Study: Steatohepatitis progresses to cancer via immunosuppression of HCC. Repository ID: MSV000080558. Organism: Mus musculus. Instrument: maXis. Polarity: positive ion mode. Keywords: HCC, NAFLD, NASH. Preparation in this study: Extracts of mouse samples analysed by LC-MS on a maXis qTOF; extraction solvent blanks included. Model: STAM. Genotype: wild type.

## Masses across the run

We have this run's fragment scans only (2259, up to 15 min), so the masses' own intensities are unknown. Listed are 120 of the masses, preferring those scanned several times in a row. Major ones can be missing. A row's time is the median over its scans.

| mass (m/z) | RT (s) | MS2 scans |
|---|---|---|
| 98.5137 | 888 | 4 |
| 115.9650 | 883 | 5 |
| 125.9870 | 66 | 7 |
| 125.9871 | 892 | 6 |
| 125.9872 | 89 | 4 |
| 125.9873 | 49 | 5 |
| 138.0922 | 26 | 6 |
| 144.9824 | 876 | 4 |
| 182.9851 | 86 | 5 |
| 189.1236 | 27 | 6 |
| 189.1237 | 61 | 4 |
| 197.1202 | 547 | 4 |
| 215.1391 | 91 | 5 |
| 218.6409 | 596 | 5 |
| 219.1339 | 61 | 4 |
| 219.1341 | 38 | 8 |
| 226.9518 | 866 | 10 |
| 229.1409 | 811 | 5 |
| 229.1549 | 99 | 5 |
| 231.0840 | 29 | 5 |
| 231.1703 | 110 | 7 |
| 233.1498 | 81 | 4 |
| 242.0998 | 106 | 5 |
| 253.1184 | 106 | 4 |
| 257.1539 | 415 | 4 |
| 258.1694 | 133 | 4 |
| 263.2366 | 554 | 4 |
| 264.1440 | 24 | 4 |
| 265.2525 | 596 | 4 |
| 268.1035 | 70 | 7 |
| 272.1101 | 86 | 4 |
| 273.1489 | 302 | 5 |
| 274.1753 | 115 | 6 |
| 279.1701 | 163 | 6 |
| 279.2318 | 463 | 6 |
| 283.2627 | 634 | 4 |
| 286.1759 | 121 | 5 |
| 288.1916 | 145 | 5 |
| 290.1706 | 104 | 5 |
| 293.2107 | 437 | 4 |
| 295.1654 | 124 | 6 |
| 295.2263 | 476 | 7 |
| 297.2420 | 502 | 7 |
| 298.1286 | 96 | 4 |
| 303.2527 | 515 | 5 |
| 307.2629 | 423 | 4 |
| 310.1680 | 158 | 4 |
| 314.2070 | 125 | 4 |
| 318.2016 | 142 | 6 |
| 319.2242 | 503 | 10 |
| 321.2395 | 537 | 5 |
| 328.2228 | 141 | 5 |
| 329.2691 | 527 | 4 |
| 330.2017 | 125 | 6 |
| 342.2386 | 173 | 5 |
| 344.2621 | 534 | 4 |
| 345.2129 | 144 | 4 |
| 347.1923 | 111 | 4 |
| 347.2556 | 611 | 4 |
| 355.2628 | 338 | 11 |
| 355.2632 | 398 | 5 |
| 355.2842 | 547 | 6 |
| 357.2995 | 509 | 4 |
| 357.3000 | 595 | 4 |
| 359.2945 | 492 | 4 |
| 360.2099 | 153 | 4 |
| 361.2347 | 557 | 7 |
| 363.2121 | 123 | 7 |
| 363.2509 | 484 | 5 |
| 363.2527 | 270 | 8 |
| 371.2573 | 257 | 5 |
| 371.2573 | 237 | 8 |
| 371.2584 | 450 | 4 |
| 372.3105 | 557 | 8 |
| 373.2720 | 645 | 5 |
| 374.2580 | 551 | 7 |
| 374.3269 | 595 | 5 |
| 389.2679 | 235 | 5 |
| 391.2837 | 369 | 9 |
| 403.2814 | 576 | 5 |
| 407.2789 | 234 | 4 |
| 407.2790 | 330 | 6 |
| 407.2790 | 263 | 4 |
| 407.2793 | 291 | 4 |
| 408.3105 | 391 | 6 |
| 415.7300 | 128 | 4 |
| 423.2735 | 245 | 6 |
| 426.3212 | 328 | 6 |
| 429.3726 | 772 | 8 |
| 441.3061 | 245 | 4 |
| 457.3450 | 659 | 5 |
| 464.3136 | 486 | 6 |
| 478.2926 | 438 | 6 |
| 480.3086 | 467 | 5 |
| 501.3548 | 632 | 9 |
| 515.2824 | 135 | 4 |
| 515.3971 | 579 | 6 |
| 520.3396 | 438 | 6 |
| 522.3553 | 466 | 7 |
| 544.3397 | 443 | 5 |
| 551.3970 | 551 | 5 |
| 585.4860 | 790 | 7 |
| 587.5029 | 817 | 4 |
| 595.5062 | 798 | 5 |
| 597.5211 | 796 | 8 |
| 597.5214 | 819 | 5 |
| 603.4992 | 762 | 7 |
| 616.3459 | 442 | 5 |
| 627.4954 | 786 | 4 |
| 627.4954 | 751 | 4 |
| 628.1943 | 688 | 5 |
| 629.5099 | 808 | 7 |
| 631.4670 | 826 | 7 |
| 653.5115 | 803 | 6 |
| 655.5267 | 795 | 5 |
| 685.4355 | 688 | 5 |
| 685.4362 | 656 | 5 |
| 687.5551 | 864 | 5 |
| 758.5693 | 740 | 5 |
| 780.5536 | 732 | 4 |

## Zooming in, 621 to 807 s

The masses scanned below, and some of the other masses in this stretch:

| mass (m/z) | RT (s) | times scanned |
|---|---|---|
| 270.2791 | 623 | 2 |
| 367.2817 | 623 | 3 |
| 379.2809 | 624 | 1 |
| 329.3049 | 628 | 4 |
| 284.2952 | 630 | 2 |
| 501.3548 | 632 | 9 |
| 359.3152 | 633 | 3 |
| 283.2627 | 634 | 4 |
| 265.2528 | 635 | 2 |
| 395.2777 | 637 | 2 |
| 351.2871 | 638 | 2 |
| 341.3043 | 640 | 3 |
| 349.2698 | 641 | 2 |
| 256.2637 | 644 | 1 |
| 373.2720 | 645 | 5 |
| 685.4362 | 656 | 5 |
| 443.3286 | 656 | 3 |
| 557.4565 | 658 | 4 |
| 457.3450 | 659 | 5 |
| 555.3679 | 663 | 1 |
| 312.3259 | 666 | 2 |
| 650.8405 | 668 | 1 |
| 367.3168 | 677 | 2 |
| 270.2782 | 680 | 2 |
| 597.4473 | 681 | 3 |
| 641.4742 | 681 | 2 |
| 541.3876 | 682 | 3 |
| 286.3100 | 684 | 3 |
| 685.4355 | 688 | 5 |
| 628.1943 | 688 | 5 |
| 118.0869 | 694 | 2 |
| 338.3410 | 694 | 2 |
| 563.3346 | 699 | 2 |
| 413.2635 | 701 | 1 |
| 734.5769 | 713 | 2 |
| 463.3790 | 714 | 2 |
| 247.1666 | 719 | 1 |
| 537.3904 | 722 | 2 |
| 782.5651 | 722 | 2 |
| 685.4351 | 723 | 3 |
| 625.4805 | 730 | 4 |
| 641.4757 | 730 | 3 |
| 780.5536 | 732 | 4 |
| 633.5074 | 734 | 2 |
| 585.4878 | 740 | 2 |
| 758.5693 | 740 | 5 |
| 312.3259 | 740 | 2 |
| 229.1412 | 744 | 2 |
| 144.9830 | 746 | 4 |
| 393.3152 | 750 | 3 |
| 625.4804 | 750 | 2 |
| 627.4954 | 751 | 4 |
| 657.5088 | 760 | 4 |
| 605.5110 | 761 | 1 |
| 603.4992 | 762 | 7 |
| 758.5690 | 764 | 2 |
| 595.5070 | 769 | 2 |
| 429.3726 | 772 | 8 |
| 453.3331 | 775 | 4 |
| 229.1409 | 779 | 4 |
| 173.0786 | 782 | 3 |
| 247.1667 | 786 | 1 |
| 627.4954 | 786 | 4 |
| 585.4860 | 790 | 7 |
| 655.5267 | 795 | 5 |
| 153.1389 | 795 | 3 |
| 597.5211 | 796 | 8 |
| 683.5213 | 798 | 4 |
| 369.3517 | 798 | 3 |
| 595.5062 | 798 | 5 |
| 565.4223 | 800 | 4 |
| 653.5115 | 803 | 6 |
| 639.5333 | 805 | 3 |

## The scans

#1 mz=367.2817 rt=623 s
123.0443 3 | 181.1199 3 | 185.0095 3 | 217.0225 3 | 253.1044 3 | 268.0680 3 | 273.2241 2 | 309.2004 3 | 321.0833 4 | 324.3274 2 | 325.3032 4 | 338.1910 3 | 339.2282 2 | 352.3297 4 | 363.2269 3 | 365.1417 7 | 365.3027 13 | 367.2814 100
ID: Ion formula probably C20H40NaO4+. This scan alone may not settle the call.

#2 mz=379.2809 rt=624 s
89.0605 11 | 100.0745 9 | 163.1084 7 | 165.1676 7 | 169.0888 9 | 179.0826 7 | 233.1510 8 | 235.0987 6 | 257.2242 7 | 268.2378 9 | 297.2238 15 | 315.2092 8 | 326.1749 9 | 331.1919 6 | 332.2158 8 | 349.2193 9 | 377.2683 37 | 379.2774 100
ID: By mass alone: 163.1084 C6H15N2O3+, 89.0605 C4H9O2+.

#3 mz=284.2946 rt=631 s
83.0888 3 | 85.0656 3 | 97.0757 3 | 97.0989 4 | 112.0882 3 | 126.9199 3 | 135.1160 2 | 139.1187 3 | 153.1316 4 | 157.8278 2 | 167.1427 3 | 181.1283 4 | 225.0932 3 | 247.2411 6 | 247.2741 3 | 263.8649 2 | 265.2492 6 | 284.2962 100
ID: Ion formula probably C18H38NO+.

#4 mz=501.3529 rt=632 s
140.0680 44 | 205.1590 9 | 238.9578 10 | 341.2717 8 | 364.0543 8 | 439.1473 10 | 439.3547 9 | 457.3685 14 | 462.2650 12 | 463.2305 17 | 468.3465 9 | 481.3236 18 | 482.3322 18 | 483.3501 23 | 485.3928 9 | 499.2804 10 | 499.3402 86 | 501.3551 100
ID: Not annotated.

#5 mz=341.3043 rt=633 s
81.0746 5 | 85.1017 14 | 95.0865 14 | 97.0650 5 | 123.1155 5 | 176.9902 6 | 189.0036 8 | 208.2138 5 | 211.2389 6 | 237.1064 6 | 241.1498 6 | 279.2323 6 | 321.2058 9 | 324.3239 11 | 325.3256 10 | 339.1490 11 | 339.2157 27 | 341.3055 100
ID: Ion formula probably C21H41O3+.

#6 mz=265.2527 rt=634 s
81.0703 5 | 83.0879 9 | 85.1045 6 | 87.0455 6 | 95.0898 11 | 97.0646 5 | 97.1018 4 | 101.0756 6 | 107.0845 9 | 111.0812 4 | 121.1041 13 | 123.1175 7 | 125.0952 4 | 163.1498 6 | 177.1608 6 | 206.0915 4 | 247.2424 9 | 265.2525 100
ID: Likely formula C18H32O ([M+H]+, ion C18H33O+).

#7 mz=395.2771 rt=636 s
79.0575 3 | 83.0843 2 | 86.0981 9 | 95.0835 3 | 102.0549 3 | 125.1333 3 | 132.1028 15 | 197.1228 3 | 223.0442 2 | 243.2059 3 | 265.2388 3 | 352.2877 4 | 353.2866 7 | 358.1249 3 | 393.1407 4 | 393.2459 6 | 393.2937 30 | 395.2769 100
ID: By mass alone: 132.1028 C6H14NO2+, 125.1333 C9H17+, 102.0549 C4H8NO2+.

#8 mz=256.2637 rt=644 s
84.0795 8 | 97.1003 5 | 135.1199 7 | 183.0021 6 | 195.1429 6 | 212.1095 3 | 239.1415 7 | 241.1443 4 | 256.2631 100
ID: Ion formula probably C16H34NO+.

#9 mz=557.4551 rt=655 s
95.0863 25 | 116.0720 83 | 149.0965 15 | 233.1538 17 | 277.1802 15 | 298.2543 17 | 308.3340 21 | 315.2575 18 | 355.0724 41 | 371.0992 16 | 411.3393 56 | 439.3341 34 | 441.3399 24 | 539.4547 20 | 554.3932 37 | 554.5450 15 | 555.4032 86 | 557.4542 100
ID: By mass alone: 149.0965 C10H13O+, 95.0863 C7H11+.

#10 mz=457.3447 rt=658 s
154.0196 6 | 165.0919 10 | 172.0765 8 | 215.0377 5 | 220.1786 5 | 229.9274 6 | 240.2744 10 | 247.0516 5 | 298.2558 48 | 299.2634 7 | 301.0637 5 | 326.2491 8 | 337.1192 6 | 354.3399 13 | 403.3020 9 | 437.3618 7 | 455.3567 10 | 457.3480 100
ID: By mass alone: 165.0919 C10H13O2+.

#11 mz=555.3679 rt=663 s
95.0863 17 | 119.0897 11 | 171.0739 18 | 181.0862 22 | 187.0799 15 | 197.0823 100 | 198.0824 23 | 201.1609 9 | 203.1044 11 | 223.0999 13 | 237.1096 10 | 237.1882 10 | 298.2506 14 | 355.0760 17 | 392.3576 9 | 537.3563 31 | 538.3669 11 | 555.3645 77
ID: By mass alone: 95.0863 C7H11+.

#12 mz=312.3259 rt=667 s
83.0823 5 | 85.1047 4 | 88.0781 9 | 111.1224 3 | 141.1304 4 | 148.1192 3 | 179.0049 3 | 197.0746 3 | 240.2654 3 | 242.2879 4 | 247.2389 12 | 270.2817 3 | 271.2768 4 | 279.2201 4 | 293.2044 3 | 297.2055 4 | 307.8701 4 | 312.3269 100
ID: Ion formula probably C20H42NO+. This scan alone may not settle the call.

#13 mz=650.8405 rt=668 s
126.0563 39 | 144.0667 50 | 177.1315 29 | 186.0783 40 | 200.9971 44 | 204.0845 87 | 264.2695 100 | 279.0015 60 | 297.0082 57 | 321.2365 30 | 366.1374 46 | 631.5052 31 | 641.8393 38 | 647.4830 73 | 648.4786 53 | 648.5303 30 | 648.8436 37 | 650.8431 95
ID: By mass alone: 144.0667 C6H10NO3+.

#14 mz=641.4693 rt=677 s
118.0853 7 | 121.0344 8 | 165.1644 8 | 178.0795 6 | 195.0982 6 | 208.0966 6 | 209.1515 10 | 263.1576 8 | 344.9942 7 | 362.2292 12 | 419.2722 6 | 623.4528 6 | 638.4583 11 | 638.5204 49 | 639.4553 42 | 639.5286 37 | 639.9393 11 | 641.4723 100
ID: By mass alone: 165.1644 C12H21+.

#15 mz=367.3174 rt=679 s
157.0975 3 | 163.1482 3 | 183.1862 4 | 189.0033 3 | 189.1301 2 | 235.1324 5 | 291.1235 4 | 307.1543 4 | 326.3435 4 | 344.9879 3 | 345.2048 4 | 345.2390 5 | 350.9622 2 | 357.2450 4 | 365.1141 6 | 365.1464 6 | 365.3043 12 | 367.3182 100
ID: Ion formula probably C21H44NaO3+. This scan alone may not settle the call.

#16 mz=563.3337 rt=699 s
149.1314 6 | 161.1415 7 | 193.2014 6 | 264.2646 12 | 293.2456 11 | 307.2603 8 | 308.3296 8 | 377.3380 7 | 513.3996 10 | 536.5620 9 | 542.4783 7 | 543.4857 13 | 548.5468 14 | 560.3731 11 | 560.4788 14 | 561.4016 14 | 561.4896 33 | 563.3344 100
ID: No confident match or formula.

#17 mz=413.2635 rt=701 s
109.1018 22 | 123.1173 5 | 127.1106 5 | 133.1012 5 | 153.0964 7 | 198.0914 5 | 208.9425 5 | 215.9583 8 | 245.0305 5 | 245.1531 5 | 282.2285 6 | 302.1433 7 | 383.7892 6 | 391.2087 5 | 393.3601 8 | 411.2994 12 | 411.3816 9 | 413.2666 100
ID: By mass alone: 133.1012 C10H13+, 123.1173 C9H15+, 109.1018 C8H13+.

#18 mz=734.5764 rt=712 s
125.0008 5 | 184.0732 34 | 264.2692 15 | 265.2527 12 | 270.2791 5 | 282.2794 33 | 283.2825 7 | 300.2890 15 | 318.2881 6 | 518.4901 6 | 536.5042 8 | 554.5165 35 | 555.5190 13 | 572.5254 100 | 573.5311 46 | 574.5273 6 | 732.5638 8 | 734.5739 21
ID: Losses from the precursor: C6H10O5 to 572.5254, C6H12O6 to 554.5165.

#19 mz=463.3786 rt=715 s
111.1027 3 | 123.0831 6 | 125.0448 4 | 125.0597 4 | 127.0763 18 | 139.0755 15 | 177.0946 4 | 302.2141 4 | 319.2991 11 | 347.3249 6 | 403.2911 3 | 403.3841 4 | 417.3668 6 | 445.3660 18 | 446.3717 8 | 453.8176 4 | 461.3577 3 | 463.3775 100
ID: Ion formula probably C29H51O4+.

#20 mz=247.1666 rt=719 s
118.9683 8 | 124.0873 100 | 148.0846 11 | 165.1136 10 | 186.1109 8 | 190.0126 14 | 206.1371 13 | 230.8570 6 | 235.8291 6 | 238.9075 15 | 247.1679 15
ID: Ion formula probably C12H19N6+. This scan alone may not settle the call. (p = 0.90).
Assigned peaks: 247.1679 C12H19N6+ (precursor) | 165.1136 C8H13N4+ loss of C4H6N2 | 124.0873 C6H10N3+

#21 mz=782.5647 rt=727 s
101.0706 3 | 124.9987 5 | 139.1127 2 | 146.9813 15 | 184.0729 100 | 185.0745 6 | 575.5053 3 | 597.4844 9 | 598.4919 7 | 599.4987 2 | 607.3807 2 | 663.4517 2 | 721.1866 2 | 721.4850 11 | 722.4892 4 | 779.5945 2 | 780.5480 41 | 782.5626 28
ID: Ion formula probably C42H82NNaO8P+. (p = 0.89) Class: Glycerophospholipids. This ion alone may not settle the call.

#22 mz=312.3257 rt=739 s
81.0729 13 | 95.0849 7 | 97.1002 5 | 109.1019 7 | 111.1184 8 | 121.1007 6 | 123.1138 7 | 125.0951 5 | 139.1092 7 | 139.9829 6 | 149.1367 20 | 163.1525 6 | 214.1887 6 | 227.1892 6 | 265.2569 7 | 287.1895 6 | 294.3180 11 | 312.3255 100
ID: Ion formula probably C20H42NO+.

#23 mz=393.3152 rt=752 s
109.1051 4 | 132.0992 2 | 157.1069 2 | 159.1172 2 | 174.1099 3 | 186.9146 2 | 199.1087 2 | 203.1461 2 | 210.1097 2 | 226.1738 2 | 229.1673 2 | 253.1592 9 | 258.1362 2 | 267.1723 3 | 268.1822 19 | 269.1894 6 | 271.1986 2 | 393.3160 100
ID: Ion formula probably C28H41O+.

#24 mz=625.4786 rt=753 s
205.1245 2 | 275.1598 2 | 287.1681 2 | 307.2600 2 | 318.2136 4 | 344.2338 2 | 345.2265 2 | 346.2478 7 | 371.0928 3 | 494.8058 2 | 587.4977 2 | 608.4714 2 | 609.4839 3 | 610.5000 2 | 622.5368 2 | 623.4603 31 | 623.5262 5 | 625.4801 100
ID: Ion formula probably C38H66NaO5+. This ion alone may not settle the call.

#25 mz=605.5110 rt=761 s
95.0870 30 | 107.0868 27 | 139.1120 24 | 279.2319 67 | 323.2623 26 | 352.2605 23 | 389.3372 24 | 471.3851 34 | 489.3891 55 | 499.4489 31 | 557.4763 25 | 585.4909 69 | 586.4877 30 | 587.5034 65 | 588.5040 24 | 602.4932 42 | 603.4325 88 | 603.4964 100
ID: Ion formula probably C38H69O5+. This scan alone may not settle the call.

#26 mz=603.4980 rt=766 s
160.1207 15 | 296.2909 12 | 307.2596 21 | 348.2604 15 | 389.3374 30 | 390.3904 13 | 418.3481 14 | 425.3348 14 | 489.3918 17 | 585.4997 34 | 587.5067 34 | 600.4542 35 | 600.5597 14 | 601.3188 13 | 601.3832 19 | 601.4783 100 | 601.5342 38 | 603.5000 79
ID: Ion formula probably C38H67O5+.

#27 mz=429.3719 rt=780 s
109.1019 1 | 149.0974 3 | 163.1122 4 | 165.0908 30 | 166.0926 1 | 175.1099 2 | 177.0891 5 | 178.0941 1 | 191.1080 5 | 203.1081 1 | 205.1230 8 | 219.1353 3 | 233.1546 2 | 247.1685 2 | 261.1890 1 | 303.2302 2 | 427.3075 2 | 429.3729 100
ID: Composition C29H49O2+; not identified further. This scan alone may not settle the call. (p = 0.97).
Assigned peaks: 429.3729 C29H49O2+ (precursor) | 233.1546 C15H21O2+ | 205.1230 C13H17O2+ | 191.1080 C12H15O2+ | 165.0908 C10H13O2+ | 163.1122 C11H15O+ | 149.0974 C10H13O+ | 109.1019 C8H13+

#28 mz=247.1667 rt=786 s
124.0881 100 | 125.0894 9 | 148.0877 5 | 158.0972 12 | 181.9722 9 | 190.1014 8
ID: Ion formula probably C12H19N6+. This scan alone may not settle the call. (p = 0.90).
Assigned peaks: 148.0877 C8H10N3+ loss of C4H9N3 | 124.0881 C6H10N3+

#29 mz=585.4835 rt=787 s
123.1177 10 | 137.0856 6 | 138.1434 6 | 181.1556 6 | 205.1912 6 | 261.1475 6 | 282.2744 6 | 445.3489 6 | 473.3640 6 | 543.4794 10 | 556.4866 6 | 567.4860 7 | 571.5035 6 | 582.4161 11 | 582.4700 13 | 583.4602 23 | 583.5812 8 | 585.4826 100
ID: By mass alone: 123.1177 C9H15+.

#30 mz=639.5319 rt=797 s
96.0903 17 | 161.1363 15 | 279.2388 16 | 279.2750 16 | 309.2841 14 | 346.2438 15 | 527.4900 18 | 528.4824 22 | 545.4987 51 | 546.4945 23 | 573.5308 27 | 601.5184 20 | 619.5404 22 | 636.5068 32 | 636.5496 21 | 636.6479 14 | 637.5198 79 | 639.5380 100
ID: Ion formula probably C40H72NaO4+. This ion alone may not settle the call.

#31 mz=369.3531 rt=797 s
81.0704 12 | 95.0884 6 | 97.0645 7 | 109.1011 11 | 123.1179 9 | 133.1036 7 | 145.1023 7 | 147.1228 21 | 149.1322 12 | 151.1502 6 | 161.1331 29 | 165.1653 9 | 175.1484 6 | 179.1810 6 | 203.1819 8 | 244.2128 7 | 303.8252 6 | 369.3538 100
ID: Composition C27H45+; not identified further. This scan alone may not settle the call.

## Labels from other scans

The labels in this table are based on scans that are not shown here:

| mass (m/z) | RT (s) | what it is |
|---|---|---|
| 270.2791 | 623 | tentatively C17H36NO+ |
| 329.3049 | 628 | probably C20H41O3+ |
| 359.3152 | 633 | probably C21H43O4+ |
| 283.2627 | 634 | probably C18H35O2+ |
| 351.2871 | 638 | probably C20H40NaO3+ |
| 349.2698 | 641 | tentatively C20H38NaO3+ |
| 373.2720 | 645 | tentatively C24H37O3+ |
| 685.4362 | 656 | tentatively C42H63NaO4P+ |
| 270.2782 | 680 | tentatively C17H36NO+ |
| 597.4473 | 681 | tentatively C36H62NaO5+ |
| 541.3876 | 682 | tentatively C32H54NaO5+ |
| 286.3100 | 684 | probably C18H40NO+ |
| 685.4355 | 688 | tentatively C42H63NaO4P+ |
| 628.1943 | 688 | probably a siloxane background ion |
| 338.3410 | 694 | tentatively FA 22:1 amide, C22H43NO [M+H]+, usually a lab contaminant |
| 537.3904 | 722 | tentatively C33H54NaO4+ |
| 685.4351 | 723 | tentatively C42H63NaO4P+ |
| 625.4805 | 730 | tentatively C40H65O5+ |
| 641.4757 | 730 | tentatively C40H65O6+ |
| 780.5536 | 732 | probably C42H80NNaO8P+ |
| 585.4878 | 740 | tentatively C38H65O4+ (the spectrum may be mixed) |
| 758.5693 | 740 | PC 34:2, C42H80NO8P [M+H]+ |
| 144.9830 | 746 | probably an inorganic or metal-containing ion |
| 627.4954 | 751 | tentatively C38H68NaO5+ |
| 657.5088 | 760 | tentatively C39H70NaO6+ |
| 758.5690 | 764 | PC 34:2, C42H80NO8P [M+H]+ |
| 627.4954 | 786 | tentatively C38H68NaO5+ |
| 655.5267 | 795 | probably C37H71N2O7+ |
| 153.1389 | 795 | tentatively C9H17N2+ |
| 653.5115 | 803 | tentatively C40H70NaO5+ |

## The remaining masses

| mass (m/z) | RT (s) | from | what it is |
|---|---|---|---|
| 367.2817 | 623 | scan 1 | tentatively C20H40NaO4+ |
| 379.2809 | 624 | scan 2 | not assigned |
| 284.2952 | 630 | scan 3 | tentatively C18H38NO+ |
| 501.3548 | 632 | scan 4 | not assigned |
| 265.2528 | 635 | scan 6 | probably C18H32O [M+H]+ |
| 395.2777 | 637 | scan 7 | not assigned |
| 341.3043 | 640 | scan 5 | tentatively C21H41O3+ |
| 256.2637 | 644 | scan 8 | tentatively C16H34NO+ |
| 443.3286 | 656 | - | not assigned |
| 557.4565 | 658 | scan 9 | not assigned |
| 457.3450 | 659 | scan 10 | not assigned |
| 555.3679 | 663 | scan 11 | not assigned |
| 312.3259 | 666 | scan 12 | tentatively C20H42NO+ |
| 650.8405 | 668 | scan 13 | not assigned |
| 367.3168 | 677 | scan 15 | tentatively C21H44NaO3+ |
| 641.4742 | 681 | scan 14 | not assigned |
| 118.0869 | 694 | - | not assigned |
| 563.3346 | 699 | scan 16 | not assigned |
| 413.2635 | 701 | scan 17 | not assigned |
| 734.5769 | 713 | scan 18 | not assigned |
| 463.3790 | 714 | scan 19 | tentatively C29H51O4+ |
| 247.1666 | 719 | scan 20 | tentatively C12H19N6+ |
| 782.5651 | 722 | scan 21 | tentatively C42H82NNaO8P+ |
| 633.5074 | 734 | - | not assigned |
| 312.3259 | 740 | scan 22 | tentatively C20H42NO+ |
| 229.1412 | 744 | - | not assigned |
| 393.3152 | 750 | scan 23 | tentatively C28H41O+ |
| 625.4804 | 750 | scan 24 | tentatively C38H66NaO5+ |
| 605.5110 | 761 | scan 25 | tentatively C38H69O5+ |
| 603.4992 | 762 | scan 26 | tentatively C38H67O5+ |
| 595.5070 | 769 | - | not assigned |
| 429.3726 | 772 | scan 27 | probably C29H49O2+ |
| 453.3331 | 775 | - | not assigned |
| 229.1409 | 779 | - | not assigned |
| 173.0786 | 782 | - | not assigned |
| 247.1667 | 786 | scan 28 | tentatively C12H19N6+ |
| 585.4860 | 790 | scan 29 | not assigned |
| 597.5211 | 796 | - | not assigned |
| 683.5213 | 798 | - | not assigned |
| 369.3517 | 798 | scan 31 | probably C27H45+ |
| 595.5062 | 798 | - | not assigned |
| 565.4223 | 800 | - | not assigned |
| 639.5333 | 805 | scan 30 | tentatively C40H72NaO4+ |